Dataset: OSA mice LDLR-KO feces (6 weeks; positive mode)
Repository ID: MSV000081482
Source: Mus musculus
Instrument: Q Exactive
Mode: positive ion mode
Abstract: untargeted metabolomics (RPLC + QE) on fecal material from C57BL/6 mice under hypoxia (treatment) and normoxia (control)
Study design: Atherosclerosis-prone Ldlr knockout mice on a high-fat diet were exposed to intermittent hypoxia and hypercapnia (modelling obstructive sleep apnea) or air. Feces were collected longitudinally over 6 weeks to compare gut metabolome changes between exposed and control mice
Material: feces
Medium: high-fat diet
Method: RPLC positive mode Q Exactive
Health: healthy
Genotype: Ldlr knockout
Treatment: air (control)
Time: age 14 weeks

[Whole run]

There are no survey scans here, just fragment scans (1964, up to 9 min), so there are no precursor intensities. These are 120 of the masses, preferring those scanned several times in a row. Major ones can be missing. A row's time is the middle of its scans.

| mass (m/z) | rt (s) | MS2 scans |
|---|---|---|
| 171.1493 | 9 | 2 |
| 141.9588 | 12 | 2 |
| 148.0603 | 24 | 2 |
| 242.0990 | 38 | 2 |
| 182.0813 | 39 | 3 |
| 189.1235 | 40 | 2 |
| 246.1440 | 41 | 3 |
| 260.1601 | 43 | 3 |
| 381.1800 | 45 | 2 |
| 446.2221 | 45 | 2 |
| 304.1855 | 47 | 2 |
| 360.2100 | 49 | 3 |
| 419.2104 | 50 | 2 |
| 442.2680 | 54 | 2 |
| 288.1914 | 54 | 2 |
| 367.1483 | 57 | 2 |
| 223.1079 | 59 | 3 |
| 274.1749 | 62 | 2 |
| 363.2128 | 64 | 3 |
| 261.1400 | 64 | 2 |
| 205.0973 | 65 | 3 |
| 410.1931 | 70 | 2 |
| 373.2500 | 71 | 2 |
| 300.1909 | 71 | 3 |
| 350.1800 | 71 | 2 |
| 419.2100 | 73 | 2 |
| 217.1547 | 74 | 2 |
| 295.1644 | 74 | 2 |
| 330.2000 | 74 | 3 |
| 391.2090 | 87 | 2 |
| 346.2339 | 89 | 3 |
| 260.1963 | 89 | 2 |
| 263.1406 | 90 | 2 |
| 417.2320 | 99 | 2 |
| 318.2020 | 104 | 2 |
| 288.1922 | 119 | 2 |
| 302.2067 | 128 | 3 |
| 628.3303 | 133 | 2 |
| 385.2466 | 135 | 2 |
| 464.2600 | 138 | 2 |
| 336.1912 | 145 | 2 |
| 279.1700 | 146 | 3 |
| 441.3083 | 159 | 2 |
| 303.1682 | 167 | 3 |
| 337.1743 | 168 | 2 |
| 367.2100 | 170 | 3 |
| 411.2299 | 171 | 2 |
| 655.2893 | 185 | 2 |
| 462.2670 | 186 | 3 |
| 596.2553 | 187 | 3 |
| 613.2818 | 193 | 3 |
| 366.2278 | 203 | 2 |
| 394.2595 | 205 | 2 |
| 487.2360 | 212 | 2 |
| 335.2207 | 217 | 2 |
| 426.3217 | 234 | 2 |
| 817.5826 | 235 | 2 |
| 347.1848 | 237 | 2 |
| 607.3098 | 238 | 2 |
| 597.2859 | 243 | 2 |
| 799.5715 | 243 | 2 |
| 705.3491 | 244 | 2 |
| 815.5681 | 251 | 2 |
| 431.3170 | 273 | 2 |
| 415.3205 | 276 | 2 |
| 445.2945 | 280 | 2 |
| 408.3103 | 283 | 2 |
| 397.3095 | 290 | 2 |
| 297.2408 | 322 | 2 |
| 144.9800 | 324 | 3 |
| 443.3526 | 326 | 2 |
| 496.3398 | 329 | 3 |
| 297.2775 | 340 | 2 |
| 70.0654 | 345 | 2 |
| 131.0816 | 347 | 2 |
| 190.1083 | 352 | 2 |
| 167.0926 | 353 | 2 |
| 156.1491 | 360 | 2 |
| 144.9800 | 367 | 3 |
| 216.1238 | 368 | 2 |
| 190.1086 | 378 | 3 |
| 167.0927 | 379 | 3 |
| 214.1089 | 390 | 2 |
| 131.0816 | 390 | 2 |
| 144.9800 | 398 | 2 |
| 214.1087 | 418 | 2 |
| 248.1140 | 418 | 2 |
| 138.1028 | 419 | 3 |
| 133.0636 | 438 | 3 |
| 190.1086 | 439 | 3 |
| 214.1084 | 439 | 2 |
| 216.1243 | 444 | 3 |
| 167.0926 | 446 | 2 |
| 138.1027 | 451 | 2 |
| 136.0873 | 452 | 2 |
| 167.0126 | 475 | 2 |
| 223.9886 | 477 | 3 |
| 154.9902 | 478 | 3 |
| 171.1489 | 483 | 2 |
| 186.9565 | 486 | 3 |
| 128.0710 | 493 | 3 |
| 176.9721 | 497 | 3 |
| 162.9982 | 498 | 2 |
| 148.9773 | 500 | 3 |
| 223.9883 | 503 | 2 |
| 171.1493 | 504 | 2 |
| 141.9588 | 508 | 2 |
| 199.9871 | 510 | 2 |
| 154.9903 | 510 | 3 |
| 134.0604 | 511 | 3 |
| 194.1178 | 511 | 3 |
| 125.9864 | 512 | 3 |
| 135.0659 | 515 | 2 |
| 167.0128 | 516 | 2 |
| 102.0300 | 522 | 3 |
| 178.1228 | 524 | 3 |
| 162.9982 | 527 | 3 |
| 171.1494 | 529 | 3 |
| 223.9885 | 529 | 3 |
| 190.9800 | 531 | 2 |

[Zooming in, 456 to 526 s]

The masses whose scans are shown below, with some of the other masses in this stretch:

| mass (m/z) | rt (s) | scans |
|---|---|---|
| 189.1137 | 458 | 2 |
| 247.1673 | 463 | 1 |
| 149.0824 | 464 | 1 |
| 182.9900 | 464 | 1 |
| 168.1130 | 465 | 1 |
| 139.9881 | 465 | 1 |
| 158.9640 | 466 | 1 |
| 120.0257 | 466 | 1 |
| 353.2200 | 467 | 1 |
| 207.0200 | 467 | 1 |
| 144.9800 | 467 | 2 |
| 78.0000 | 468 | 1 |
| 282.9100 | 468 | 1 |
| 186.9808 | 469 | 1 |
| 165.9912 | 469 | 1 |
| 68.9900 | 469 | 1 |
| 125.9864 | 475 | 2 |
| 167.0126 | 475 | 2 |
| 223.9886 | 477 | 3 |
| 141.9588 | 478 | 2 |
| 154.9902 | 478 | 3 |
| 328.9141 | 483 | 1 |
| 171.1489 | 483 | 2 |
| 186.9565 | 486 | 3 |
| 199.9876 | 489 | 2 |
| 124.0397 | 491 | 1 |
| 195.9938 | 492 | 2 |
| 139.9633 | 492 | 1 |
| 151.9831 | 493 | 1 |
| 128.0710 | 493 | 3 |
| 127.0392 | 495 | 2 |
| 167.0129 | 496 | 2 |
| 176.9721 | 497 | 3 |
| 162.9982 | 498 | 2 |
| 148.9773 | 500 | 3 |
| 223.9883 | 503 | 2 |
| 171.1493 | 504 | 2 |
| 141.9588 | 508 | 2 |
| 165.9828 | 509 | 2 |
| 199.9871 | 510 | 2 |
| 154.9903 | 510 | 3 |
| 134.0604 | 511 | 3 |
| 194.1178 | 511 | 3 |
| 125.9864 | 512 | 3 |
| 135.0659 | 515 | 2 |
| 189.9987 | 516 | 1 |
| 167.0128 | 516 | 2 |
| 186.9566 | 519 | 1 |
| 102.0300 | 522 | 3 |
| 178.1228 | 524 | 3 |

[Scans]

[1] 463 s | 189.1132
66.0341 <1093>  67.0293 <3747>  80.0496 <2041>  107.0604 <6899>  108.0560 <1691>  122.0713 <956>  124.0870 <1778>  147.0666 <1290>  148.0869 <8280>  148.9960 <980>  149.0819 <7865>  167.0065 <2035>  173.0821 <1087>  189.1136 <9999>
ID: Tentative composition C10H13N4+. Possibly formed in the source.
Fragment ions: 66.0341: C4H4N+; 67.0293: C3H3N2+; 80.0496: C5H6N+; 107.0604: C6H7N2+; 108.0560: C5H6N3+; 122.0713: C6H8N3+; 124.0870: C6H10N3+; 147.0666: C7H7N4+; 148.0869: C8H10N3+; 149.0819: C7H9N4+; 173.0821: C9H9N4+; 189.1136: C10H13N4+ (precursor)

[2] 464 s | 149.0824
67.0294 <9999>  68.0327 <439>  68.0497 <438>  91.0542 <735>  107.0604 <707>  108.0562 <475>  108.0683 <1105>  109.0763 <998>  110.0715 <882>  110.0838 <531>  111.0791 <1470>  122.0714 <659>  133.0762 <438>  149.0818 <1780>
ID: Likely formula C7H8N4 ([M+H]+, ion C7H9N4+).
Possible structures for C7H8N4 [M+H]+ (probability): (2,6-dimethylpyrimidin-4-yl)cyanamide, Cc1cc(NC#N)nc(C)n1, p=40%; (4,6-Dimethylpyrimidin-2-yl)cyanamide, Cc1cc(C)nc(NC#N)n1, p=14%; 5,7-dimethyl-[1,2,4]triazolo[1,5-a]pyrimidine, Cc1cc(C)n2ncnc2n1, p=10%; other, p=36%
Fragment ions: 67.0294: C3H3N2+; 68.0497: C4H6N+; 107.0604: C6H7N2+; 108.0562: C5H6N3+; 108.0683: C6H8N2+•; 109.0763: C6H9N2+; 110.0715: C5H8N3+; 122.0714: C6H8N3+; 149.0818: C7H9N4+ (precursor)

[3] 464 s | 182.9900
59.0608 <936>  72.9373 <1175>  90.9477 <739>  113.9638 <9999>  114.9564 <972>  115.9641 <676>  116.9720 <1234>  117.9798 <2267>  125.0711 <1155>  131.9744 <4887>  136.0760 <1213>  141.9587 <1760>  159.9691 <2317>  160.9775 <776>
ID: Likely inorganic or metal-containing ion.

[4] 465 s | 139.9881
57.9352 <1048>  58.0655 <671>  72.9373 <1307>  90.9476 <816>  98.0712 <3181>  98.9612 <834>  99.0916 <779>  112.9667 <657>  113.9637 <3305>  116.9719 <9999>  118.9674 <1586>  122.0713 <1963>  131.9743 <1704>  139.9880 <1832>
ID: Likely inorganic or metal-containing ion. A better scan would help confirm this.

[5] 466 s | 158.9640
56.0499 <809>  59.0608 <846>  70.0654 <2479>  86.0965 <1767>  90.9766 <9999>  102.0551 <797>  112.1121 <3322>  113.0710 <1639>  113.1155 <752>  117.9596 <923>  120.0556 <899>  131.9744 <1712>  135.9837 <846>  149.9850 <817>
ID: Likely salt cluster ion. A better scan would help confirm this.

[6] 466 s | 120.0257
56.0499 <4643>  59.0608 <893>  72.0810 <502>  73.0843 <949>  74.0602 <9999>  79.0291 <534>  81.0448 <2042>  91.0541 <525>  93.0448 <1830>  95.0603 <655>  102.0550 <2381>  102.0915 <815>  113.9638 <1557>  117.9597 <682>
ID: Likely inorganic or metal-containing ion. A better scan would help confirm this.

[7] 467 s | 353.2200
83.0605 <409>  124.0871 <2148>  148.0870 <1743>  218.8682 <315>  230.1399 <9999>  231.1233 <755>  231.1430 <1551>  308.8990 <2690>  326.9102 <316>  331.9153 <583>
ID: Probably not a sample metabolite as such: magnesium adduct ion, MgC13H35N3O4S+.

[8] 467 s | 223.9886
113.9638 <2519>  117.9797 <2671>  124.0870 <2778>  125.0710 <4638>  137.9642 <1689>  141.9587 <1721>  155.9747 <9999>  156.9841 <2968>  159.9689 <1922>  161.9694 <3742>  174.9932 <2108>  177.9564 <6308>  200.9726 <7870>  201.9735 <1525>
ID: Likely inorganic or metal-containing ion.

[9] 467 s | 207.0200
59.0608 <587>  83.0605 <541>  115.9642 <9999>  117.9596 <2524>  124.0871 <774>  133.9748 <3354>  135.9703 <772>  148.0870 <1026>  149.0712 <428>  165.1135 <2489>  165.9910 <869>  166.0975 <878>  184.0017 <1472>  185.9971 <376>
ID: Likely inorganic or metal-containing ion. A better scan would help confirm this.

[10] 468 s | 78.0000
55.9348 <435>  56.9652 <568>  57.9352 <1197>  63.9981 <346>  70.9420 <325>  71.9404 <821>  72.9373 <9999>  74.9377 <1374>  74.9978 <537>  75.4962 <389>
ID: Likely inorganic or metal-containing ion.

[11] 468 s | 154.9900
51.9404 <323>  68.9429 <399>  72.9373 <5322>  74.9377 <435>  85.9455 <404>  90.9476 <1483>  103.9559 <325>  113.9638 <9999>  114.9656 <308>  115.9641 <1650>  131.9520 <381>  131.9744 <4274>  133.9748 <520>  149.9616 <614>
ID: Likely inorganic or metal-containing ion.

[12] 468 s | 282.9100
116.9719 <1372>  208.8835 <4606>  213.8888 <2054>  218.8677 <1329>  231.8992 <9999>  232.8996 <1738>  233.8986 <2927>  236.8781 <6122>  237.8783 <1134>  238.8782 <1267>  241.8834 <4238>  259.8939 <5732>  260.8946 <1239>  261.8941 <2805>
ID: Likely inorganic or metal-containing ion.

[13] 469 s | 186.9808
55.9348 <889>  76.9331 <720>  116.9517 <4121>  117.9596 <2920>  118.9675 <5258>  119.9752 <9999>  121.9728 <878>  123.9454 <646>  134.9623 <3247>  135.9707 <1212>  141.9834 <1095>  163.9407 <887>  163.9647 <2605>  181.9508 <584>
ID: Likely inorganic or metal-containing ion.

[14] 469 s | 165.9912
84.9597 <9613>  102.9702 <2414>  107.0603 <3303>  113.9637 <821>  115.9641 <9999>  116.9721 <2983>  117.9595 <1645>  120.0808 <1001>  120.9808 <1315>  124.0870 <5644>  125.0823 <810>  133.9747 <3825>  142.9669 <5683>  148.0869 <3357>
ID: Likely inorganic or metal-containing ion. A better scan would help confirm this.

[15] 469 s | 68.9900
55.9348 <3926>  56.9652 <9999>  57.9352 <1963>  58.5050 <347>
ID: Likely inorganic or metal-containing ion.

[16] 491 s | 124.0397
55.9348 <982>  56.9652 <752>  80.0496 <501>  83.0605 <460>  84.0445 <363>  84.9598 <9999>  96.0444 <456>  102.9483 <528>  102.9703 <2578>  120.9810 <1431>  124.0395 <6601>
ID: Tentative composition C6H6NO2+. This spectrum alone may not be enough to confirm it. Some main peaks are unassigned, so the spectrum may be mixed.

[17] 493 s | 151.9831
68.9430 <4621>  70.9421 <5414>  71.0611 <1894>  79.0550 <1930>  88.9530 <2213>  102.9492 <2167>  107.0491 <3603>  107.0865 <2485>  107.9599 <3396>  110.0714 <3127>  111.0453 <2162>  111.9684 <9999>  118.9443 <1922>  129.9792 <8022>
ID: Likely inorganic or metal-containing ion. A better scan would help confirm this.

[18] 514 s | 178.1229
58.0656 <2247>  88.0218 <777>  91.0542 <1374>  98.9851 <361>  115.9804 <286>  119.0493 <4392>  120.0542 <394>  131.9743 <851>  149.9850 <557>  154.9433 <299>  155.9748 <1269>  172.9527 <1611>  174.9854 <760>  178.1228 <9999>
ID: Ion formula C11H16NO+; adduct and structure open.
Fragment ions: 58.0656: C3H8N+; 91.0542: C7H7+; 119.0493: C8H7O+; 178.1228: C11H16NO+ (precursor)

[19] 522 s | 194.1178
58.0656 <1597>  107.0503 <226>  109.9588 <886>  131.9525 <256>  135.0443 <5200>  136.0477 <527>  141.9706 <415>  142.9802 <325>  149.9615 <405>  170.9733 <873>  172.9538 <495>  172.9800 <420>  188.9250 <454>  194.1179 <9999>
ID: Ion formula C11H16NO2+; adduct and structure open.
Possible structures (probability): 4-[2-(methylamino)propyl]benzoic acid, CNC(C)Cc1ccc(C(=O)O)cc1 as [M+H]+, p=6%; 3,4-Methylenedioxy-N-methylamphetamine (MDMA), CNC(C)Cc1ccc2c(c1)OCO2 as [M+H]+, p=6%; (4-carboxyphenyl)methyl-trimethylazanium, C[N+](C)(C)Cc1ccc(C(=O)O)cc1 as [M]+, p=5%; other, p=83%
Fragment ions: 58.0656: C3H8N+; 107.0503: C7H7O+; 135.0443: C8H7O2+; 194.1179: C11H16NO2+ (precursor)

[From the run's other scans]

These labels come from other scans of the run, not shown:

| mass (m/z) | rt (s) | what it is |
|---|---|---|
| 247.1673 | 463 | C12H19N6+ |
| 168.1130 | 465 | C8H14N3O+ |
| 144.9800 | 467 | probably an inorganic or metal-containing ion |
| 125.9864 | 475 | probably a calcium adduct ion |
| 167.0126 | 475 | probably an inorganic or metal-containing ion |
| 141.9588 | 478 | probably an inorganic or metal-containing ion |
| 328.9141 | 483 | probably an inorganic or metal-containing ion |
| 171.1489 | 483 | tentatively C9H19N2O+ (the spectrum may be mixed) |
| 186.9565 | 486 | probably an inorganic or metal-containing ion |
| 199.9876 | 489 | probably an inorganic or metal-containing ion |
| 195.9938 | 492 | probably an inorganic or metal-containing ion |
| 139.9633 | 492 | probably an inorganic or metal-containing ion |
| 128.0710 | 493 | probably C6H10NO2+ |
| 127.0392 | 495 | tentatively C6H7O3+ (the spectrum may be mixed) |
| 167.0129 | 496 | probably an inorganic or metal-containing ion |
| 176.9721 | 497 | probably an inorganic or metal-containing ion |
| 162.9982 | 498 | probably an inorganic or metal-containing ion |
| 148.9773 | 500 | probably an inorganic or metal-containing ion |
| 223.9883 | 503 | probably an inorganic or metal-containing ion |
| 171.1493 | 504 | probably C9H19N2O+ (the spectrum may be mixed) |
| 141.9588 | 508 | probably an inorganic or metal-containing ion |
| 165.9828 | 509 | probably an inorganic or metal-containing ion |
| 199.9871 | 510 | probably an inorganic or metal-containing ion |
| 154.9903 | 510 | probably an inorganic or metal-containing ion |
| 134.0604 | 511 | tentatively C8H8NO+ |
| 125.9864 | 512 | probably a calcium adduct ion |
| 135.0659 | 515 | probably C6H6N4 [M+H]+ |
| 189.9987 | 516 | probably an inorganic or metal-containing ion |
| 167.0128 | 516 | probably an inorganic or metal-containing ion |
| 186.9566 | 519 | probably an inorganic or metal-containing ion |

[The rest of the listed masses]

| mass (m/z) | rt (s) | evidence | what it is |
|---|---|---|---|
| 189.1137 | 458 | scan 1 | tentatively C10H13N4+ |
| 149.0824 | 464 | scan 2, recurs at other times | probably C7H8N4 [M+H]+ (perhaps background, or a peak's tail) |
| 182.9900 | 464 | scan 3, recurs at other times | probably an inorganic or metal-containing ion (perhaps background, or a peak's tail) |
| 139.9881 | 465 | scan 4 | probably an inorganic or metal-containing ion |
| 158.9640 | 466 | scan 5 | probably a salt cluster ion |
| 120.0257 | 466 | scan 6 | probably an inorganic or metal-containing ion |
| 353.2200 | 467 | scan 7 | probably a magnesium adduct ion |
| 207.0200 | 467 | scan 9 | probably an inorganic or metal-containing ion |
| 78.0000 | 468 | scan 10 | probably an inorganic or metal-containing ion |
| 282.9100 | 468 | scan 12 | probably an inorganic or metal-containing ion |
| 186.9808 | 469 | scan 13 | probably an inorganic or metal-containing ion |
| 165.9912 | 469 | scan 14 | probably an inorganic or metal-containing ion |
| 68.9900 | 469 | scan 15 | probably an inorganic or metal-containing ion |
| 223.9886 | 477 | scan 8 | probably an inorganic or metal-containing ion |
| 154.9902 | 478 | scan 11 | probably an inorganic or metal-containing ion |
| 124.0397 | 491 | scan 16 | tentatively C6H6NO2+ (the spectrum may be mixed) |
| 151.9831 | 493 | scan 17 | probably an inorganic or metal-containing ion |
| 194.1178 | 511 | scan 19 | C11H16NO2+ |
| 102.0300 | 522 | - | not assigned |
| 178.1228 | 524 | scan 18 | C11H16NO+ |